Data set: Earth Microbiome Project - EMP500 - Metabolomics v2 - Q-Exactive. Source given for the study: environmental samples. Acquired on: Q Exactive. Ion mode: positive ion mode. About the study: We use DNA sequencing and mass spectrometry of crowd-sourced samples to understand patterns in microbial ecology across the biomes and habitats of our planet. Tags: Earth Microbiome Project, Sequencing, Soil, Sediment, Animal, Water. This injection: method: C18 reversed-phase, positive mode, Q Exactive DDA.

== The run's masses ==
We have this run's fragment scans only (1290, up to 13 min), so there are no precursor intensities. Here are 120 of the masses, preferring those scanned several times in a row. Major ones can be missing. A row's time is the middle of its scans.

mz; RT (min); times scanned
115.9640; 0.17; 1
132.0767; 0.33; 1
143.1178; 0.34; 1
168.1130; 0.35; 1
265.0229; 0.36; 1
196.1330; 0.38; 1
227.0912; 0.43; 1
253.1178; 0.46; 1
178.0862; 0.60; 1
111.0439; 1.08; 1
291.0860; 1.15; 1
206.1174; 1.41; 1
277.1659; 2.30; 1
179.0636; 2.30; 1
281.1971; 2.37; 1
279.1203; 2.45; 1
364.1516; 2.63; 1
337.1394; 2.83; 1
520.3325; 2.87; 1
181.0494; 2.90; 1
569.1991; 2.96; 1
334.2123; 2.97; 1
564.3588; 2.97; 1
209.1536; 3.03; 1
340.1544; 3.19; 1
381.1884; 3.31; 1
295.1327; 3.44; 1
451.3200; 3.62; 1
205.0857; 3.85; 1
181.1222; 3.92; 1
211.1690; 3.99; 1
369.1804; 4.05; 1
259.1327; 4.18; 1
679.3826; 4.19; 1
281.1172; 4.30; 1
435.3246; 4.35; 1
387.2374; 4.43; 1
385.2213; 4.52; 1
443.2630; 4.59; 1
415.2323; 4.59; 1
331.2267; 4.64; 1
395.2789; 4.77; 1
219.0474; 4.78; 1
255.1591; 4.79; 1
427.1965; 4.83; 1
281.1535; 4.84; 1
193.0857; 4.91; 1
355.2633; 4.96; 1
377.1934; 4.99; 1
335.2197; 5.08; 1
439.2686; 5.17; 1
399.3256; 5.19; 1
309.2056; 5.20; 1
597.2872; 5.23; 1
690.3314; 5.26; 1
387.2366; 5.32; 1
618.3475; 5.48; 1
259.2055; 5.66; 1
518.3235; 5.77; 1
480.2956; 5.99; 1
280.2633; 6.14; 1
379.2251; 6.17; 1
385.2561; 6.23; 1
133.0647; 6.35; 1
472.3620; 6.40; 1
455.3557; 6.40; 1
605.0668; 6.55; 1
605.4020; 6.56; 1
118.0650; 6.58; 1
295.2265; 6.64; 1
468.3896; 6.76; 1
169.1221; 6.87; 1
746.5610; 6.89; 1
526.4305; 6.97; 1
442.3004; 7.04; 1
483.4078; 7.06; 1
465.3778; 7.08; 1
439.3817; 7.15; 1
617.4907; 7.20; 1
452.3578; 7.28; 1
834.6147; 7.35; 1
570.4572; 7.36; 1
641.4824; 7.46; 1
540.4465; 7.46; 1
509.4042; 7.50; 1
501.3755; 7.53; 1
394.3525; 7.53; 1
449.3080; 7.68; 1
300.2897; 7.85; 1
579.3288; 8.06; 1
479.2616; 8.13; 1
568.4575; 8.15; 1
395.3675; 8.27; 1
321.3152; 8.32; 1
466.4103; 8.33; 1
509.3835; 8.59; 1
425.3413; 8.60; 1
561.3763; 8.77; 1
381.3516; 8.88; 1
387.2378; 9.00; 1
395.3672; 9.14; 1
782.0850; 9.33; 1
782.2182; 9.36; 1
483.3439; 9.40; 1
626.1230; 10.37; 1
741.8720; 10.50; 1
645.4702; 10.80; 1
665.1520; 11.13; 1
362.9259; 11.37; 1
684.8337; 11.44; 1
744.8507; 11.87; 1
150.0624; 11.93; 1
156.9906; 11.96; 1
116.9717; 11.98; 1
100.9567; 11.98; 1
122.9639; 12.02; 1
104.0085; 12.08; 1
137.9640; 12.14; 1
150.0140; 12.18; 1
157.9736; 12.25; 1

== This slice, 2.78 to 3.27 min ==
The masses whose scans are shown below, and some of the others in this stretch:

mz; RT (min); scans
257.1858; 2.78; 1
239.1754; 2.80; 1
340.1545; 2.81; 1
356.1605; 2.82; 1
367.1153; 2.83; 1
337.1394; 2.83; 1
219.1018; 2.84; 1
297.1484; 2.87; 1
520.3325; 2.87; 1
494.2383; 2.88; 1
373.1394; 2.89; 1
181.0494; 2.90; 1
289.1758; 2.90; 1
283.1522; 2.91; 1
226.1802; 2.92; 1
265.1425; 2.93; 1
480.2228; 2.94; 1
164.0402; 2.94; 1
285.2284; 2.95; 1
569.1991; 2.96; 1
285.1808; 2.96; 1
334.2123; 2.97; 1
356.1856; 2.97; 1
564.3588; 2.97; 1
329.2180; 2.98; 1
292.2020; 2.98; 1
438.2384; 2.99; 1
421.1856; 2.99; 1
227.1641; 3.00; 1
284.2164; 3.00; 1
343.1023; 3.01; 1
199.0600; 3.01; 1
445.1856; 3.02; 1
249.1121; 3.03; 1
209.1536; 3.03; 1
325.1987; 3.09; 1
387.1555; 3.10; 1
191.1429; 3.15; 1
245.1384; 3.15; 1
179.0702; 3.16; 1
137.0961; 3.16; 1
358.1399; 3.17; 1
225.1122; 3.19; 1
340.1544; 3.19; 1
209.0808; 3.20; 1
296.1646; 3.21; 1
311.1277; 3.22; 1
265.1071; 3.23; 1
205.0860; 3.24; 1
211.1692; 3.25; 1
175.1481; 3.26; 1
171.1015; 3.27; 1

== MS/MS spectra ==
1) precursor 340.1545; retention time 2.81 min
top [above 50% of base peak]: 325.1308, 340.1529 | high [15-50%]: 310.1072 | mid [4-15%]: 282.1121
Ion C20H22NO4+, likely [M+H]+ of C20H21NO4; structure open.
Peaks:
- 282.1121 C17H16NO3+ (loss of C3H6O)
- 310.1072 C18H16NO4+ (loss of C2H6)
- 325.1308 C19H19NO4+•
- 340.1529 precursor
Ranked candidates for C20H21NO4 [M+H]+:
- 43% 2,3,8,9-tetramethoxy-5,6-dihydroindolo[2,1-a]isoquinoline, COc1cc2c(cc1OC)-c1cc3ccc(OC)c(OC)c3n1CC2
- 13% COc1cc2cc3c4c(cc(OC)c(OC)c4c2cc1OC)CCN3
- 5% COc1ccc2cc3c4c(cc(OC)c(OC)c4c2c1OC)CCN3
- 39% not listed

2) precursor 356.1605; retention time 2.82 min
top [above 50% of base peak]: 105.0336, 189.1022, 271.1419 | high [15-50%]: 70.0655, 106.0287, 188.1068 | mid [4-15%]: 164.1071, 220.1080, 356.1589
Best ion formula, uncertain: C19H22N3O4+.
Peaks:
- 70.0655 C4H8N+
- 105.0336 C7H5O+
- 106.0287 C6H4NO+
- 164.1071 C10H14NO+
- 188.1068 C12H14NO+
- 189.1022 C11H13N2O+
- 220.1080 C11H14N3O2+
- 356.1589 precursor

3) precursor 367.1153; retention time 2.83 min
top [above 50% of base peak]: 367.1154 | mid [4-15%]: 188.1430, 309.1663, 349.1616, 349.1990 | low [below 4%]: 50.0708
Best ion formula, uncertain: C19H20NaO6+. Another ion of the same compound would help confirm this.

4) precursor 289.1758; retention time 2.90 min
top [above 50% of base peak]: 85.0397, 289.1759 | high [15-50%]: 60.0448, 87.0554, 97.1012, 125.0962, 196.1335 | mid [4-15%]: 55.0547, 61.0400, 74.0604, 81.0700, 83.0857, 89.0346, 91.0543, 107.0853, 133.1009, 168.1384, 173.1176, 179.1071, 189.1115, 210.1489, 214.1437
Composition C13H25N2O5+; not identified further. A better scan would help confirm this.
Peaks:
- 55.0547 C4H7+
- 60.0448 C2H6NO+
- 74.0604 C3H8NO+
- 81.0700 C6H9+
- 83.0857 C6H11+
- 85.0397 C3H5N2O+
- 87.0554 C3H7N2O+
- 89.0346 C2H5N2O2+
- 91.0543 C7H7+
- 97.1012 C7H13+
- 107.0853 C8H11+
- 125.0962 C8H13O+
- 133.1009 C10H13+
- 168.1384 C10H18NO+
- 173.1176 C9H17O3+
- 179.1071 C11H15O2+
- 189.1115 C9H17O4+
- 196.1335 C11H18NO2+ (loss of C2H7NO3)
- 210.1489 C12H20NO2+ (loss of CH5NO3)
- 214.1437 C11H20NO3+ (loss of C2H5NO2)
- 289.1759 precursor

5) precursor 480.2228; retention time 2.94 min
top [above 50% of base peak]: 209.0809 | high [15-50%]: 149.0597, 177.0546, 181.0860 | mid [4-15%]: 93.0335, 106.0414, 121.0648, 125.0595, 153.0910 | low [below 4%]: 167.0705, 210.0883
Ion C24H34NO9+, likely [M+NH4]+ of C24H30O9; structure open.
Peaks:
- 93.0335 C6H5O+
- 121.0648 C8H9O+
- 125.0595 C7H9O2+
- 149.0597 C9H9O2+
- 153.0910 C9H13O2+
- 177.0546 C10H9O3+
- 181.0860 C10H13O3+
- 209.0809 C11H13O4+

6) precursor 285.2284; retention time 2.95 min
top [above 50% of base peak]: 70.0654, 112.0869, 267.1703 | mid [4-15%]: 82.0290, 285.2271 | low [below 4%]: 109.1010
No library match. No confident formula. Low-mass fragments fit 112.0869 C5H10N3+, 82.0290 C4H4NO+, 70.0654 C4H8N+.

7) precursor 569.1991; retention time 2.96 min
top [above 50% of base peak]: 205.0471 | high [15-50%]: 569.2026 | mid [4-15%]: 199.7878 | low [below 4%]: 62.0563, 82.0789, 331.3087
Best ion formula, uncertain: C28H34NaO11+.
Peaks:
- 205.0471 C9H10NaO4+
- 569.2026 precursor

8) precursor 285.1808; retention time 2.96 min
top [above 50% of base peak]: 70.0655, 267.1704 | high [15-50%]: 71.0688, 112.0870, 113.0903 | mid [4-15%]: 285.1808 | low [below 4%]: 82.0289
Composition C14H25N2O4+; not identified further. A better scan would help confirm this.
Peaks:
- 70.0655 C4H8N+
- 267.1704 C14H23N2O3+ (loss of H2O)
- 285.1808 precursor

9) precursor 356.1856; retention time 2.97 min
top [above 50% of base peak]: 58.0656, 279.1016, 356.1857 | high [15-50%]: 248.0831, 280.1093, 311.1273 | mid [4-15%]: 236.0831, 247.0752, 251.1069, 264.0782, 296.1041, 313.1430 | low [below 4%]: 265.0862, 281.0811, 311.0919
Ion C21H26NO4+, likely [M]+ of C21H26NO4; structure open.
Peaks:
- 58.0656 C3H8N+
- 251.1069 C17H15O2+
- 279.1016 C18H15O3+
- 280.1093 C18H16O3+•
- 296.1041 C18H16O4+•
- 311.1273 C19H19O4+ (loss of C2H7N)
- 313.1430 C19H21O4+ (loss of C2H5N)
- 356.1857 precursor
Ranked candidates for C21H26NO4 [M]+:
- 21% Xanthoplanine, COc1cc2c(cc1O)CC1c3c(cc(OC)c(OC)c3-2)CC[N+]1(C)C
- 16% Menisperine, COc1ccc2c(c1O)-c1c(OC)c(OC)cc3c1C(C2)[N+](C)(C)CC3
- 6% COc1cc2c(cc1OC)-c1c(O)c(OC)cc3c1C(C2)[N+](C)(C)CC3
- 6% N-Methylcorydine, COc1cc2c3c(c1O)-c1c(ccc(OC)c1OC)CC3[N+](C)(C)CC2
- 3% COc1ccc2c(c1O)-c1c(OC)c(OC)cc3c1C(C2)C[N+](C)(C)C3
- 48% not listed

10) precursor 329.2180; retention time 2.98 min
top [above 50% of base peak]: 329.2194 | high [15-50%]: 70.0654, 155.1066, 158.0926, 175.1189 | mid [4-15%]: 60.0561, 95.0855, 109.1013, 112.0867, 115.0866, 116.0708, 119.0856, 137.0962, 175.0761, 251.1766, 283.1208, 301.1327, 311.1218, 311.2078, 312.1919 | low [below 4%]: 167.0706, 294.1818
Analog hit: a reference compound | CCCC=CC(=O)NC(CCCNC(=N)N)C(=O)O | [M+H]+ | delta +58.0419 | +C3H6O. That gives C15H28N4O4 ([M+H]+). The link is tentative.
Peaks:
- 70.0654 C4H8N+
- 112.0867 C5H10N3+
- 115.0866 C5H11N2O+
- 116.0708 C5H10NO2+
- 137.0962 C9H13O+
- 155.1066 C9H15O2+
- 158.0926 C6H12N3O2+
- 175.1189 C6H15N4O2+
- 311.2078 C15H27N4O3+ (loss of H2O)
- 312.1919 C15H26N3O4+ (loss of NH3)
- 329.2194 precursor

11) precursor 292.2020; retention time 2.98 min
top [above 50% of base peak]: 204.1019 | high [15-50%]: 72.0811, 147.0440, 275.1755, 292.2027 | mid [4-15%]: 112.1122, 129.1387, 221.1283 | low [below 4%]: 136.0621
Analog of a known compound (NCCCCNCCCNC(=O)C=Cc1ccccc1); mass difference +15.9949, +O. Ion C16H26N3O2+, neutral C16H25N3O2. Suggests an extra oxygen (hydroxylated or oxidized form). The link is tentative.
Peaks:
- 72.0811 C4H10N+
- 112.1122 C7H14N+
- 147.0440 C9H7O2+
- 204.1019 C12H14NO2+ (loss of C4H12N2)
- 221.1283 C12H17N2O2+ (loss of C4H9N)
- 275.1755 C16H23N2O2+ (loss of NH3)
- 292.2027 precursor

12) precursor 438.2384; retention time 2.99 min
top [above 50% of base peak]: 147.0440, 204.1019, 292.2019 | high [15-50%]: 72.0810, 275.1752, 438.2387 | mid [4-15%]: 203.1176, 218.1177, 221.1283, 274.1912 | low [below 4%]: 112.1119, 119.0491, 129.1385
Level 3: C25H31N3O4 | [M+H]+ | Dicoumaroyl Spermidine or isomer | Oc1ccc(C=CC(=O)NCCCNCCCCNC(=O)C=Cc2ccc(O)cc2)cc1.
Peaks:
- 72.0810 C4H10N+
- 119.0491 C8H7O+
- 129.1385 C7H17N2+
- 147.0440 C9H7O2+
- 203.1176 C12H15N2O+
- 204.1019 C12H14NO2+
- 221.1283 C12H17N2O2+
- 274.1912 C16H24N3O+
- 275.1752 C16H23N2O2+
- 292.2019 C16H26N3O2+
- 438.2387 precursor

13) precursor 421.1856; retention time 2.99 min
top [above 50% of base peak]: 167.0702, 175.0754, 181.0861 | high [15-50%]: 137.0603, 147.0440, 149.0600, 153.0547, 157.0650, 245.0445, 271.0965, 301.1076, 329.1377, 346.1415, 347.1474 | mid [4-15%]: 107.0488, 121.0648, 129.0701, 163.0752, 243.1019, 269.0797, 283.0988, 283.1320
Ion C22H29O8+, likely [M+H]+ of C22H28O8; structure open.
Peaks:
- 107.0488 C7H7O+
- 121.0648 C8H9O+
- 129.0701 C10H9+
- 137.0603 C8H9O2+
- 147.0440 C9H7O2+
- 149.0600 C9H9O2+
- 153.0547 C8H9O3+
- 157.0650 C11H9O+
- 163.0752 C10H11O2+
- 167.0702 C9H11O3+
- 175.0754 C11H11O2+
- 181.0861 C10H13O3+
- 243.1019 C15H15O3+
- 245.0445 C13H9O5+
- 271.0965 C16H15O4+
- 283.1320 C18H19O3+
- 301.1076 C17H17O5+
- 329.1377 C19H21O5+ (loss of C3H8O3)
- 346.1415 C19H22O6+•

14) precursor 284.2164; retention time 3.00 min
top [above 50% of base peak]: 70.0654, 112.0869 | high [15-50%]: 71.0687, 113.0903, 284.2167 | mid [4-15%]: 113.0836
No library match. No confident formula. Low-mass fragments fit 112.0869 C5H10N3+, 70.0654 C4H8N+.

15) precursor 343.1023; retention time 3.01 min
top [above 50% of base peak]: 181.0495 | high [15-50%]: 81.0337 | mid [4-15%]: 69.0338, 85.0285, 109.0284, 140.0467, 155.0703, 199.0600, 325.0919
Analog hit: Glucopyranose, 1-O-[(2E)-3-(2-hydroxyphenyl)-1-oxo-2-propen-1-yl]- | O=C(C=Cc1ccccc1O)OC1OC(CO)C(O)C(O)C1O | [M+H-H2O]+ | delta +34.0055 | +H2O2. Ion formula C15H19O9+. The formula is firmer than the structure.
Peaks:
- 69.0338 C4H5O+
- 81.0337 C5H5O+
- 85.0285 C4H5O2+
- 109.0284 C6H5O2+
- 181.0495 C9H9O4+
- 199.0600 C9H11O5+
- 325.0919 C15H17O8+ (loss of H2O)

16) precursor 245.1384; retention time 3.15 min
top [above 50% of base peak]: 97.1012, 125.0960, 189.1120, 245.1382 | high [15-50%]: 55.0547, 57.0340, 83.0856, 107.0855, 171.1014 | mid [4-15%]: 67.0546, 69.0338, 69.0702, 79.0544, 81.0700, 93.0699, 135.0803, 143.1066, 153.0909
Composition C12H21O5+; not identified further.
Peaks:
- 55.0547 C4H7+
- 57.0340 C3H5O+
- 67.0546 C5H7+
- 69.0338 C4H5O+
- 69.0702 C5H9+
- 79.0544 C6H7+
- 81.0700 C6H9+
- 83.0856 C6H11+
- 93.0699 C7H9+
- 97.1012 C7H13+
- 107.0855 C8H11+
- 125.0960 C8H13O+
- 135.0803 C9H11O+
- 143.1066 C8H15O2+
- 153.0909 C9H13O2+ (loss of C3H8O3)
- 171.1014 C9H15O3+ (loss of C3H6O2)
- 189.1120 C9H17O4+ (loss of C3H4O)
- 245.1382 precursor

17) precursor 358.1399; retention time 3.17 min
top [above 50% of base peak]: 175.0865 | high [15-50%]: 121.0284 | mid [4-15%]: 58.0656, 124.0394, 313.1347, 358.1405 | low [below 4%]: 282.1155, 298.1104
Ion C18H20N3O5+, likely [M+H]+ of C18H19N3O5; structure open. A better scan would help confirm this.
Peaks:
- 58.0656 C3H8N+
- 121.0284 C7H5O2+
- 124.0394 C6H6NO2+
- 175.0865 C10H11N2O+
- 358.1405 precursor

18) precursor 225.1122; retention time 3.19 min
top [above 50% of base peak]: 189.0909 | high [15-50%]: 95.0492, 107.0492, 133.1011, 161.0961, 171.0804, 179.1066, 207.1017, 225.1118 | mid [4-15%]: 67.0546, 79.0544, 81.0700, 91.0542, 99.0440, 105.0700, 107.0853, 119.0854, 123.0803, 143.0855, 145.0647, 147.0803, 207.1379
Composition C12H17O4+; not identified further.
Peaks:
- 67.0546 C5H7+
- 79.0544 C6H7+
- 81.0700 C6H9+
- 91.0542 C7H7+
- 95.0492 C6H7O+
- 99.0440 C5H7O2+
- 105.0700 C8H9+
- 107.0492 C7H7O+
- 107.0853 C8H11+
- 119.0854 C9H11+
- 123.0803 C8H11O+
- 133.1011 C10H13+ (loss of C2H4O4)
- 143.0855 C11H11+
- 145.0647 C10H9O+
- 147.0803 C10H11O+ (loss of C2H6O3)
- 161.0961 C11H13O+ (loss of CH2O2 + H2O)
- 171.0804 C12H11O+ (loss of 3 H2O)
- 179.1066 C11H15O2+ (loss of CH2O2)
- 189.0909 C12H13O2+ (loss of 2 H2O)
- 207.1017 C12H15O3+ (loss of H2O)
- 225.1118 precursor

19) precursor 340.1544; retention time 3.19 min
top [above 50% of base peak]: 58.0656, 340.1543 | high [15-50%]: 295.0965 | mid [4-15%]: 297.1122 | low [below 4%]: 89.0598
Ion C20H22NO4+, likely [M]+ of C20H22NO4; structure open.
Peaks:
- 58.0656 C3H8N+
- 295.0965 C18H15O4+ (loss of C2H7N)
- 297.1122 C18H17O4+ (loss of C2H5N)
- 340.1543 precursor
Ranked candidates for C20H22NO4 [M]+:
- 9% N-methylbulbocapnine, COc1ccc2c(c1O)-c1c3c(cc4c1C(C2)[N+](C)(C)CC4)OCO3
- 4% COc1cc2c(cc1O)C1Cc3cc4c(cc3C2C[N+]1(C)C)OCO4 (in silico)
- 3% COc1cc2c(cc1O)C1C[N+](C)(C)C2Cc2cc3c(cc21)OCO3 (in silico)
- 84% not listed

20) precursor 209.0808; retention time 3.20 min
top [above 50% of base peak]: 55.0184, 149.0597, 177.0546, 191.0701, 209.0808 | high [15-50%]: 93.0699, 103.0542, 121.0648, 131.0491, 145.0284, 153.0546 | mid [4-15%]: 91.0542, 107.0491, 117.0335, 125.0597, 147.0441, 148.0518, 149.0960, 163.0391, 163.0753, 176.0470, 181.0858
Neutral formula C11H12O4 ([M+H]+); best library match Sinapaldehyde, SMILES c1(C=CC=O)cc(OC)c(O)c(OC)c1.
Peaks:
- 55.0184 C3H3O+
- 91.0542 C7H7+ benzyl/tropylium
- 93.0699 C7H9+
- 103.0542 C8H7+
- 107.0491 C7H7O+
- 117.0335 C8H5O+ (loss of C3H8O3)
- 121.0648 C8H9O+ (loss of C3H4O3)
- 131.0491 C9H7O+ (loss of C2H6O3)
- 145.0284 C9H5O2+
- 147.0441 C9H7O2+ coumaroyl acylium
- 149.0597 C9H9O2+ (loss of C2H4O2)
- 153.0546 C8H9O3+ (loss of C3H4O)
- 177.0546 C10H9O3+ feruloyl acylium
- 191.0701 C11H11O3+ (loss of H2O)
- 209.0808 precursor

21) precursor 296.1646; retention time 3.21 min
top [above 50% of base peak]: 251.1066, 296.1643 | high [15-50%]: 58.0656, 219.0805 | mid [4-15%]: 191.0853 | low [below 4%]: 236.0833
Ion C19H22NO2+, likely [M]+ of C19H22NO2; structure open. Likely class: Aporphines.
Peaks:
- 58.0656 C3H8N+
- 191.0853 C15H11+
- 219.0805 C16H11O+
- 251.1066 C17H15O2+ (loss of C2H7N)
- 296.1643 precursor
Ranked candidates for C19H22NO2 [M]+:
- 14% COc1ccc2c(c1O)-c1cccc3c1C(C2)[N+](C)(C)CC3
- 12% COc1cc2c3c(c1O)-c1ccccc1CC3[N+](C)(C)CC2 (in silico)
- 8% Annonamine, COc1c(O)cc2c3c1-c1ccccc1CC3[N+](C)(C)CC2
- 66% not listed

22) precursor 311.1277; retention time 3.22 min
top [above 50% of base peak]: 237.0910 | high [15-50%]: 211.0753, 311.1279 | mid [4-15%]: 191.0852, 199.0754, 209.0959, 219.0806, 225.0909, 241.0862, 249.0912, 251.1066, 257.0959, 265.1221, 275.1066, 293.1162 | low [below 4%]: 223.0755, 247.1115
Composition C19H19O4+; not identified further.
Peaks:
- 191.0852 C15H11+
- 199.0754 C13H11O2+
- 209.0959 C15H13O+
- 211.0753 C14H11O2+
- 219.0806 C16H11O+ (loss of C3H8O3)
- 225.0909 C15H13O2+ (loss of C4H6O2)
- 237.0910 C16H13O2+ (loss of C3H6O2)
- 241.0862 C15H13O3+ (loss of C4H6O)
- 249.0912 C17H13O2+ (loss of C2H6O2)
- 251.1066 C17H15O2+ (loss of C2H4O2)
- 257.0959 C19H13O+ (loss of 3 H2O)
- 265.1221 C18H17O2+ (loss of CH2O2)
- 275.1066 C19H15O2+ (loss of 2 H2O)
- 293.1162 C19H17O3+ (loss of H2O)
- 311.1279 precursor

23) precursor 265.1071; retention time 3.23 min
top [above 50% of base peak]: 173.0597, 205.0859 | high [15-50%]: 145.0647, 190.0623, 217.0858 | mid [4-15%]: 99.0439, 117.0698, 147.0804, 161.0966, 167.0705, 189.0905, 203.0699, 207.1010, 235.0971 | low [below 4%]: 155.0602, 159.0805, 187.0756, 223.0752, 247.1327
Composition C14H17O5+; not identified further.
Peaks:
- 99.0439 C5H7O2+
- 117.0698 C9H9+
- 145.0647 C10H9O+
- 147.0804 C10H11O+
- 161.0966 C11H13O+
- 167.0705 C9H11O3+ (loss of C5H6O2)
- 173.0597 C11H9O2+ (loss of C3H8O3)
- 189.0905 C12H13O2+ (loss of C2H4O3)
- 190.0623 C11H10O3+•
- 203.0699 C12H11O3+ (loss of C2H6O2)
- 205.0859 C12H13O3+ (loss of C2H4O2)
- 207.1010 C12H15O3+ (loss of C2H2O2)
- 217.0858 C13H13O3+ (loss of CH4O2)
- 235.0971 C13H15O4+ (loss of CH2O)

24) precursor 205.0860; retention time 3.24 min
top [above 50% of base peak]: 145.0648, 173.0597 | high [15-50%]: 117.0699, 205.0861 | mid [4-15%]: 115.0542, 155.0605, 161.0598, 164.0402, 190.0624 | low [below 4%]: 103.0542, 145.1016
Composition C12H13O3+; not identified further.
Peaks:
- 115.0542 C9H7+ (loss of C3H6O3)
- 117.0699 C9H9+ (loss of C3H4O3)
- 145.0648 C10H9O+ (loss of C2H4O2)
- 161.0598 C10H9O2+ (loss of C2H4O)
- 173.0597 C11H9O2+ (loss of CH4O)
- 205.0861 precursor

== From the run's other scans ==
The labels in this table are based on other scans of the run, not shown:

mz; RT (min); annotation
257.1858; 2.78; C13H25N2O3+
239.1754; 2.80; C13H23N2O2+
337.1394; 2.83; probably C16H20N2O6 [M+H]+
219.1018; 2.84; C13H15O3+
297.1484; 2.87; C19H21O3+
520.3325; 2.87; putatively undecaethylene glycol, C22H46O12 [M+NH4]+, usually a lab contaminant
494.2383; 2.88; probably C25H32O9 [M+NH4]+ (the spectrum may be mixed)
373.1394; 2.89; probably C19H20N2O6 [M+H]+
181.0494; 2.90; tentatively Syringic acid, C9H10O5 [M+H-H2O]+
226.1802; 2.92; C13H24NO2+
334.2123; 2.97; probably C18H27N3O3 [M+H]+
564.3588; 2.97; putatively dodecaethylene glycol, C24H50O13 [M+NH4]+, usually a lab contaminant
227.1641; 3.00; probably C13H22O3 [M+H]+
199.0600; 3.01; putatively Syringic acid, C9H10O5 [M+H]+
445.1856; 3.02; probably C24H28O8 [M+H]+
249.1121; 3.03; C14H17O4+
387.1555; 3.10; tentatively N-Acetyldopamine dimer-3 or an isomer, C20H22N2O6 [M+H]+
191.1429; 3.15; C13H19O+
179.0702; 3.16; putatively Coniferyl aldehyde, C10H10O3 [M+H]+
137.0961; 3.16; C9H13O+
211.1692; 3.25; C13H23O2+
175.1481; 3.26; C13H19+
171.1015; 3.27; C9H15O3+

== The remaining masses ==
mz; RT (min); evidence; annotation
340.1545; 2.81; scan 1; probably C20H21NO4 [M+H]+
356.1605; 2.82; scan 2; tentatively C19H22N3O4+
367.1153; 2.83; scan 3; tentatively C19H20NaO6+
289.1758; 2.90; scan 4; probably C13H25N2O5+
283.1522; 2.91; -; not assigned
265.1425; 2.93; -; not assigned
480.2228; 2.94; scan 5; probably C24H30O9 [M+NH4]+
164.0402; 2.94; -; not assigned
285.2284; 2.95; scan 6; not assigned
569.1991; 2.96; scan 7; tentatively C28H34NaO11+
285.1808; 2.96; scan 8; probably C14H25N2O4+
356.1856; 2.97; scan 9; probably C21H26NO4 [M]+
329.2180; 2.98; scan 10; probably C15H28N4O4 [M+H]+
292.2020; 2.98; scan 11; C16H26N3O2+
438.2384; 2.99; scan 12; tentatively Dicoumaroyl Spermidine or an isomer, C25H31N3O4 [M+H]+
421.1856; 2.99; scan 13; probably C22H28O8 [M+H]+
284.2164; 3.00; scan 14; not assigned
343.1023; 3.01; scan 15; C15H19O9+
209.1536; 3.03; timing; probably [M+H-H2O]+ of the molecule that gives 227.1641 (C13H22O3)
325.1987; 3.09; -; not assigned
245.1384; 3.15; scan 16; C12H21O5+
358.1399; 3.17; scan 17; probably C18H19N3O5 [M+H]+
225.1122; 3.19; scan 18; C12H17O4+
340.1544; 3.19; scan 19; probably C20H22NO4 [M]+
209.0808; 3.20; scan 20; putatively Sinapaldehyde, C11H12O4 [M+H]+
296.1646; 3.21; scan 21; probably C19H22NO2 [M]+
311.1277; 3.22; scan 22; C19H19O4+
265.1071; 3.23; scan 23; C14H17O5+
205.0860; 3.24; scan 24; C12H13O3+

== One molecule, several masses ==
- At 3.00 min, 2 masses probably come from one molecule, C13H22O3: 227.1641 [M+H]+ and 209.1536 [M+H-H2O]+.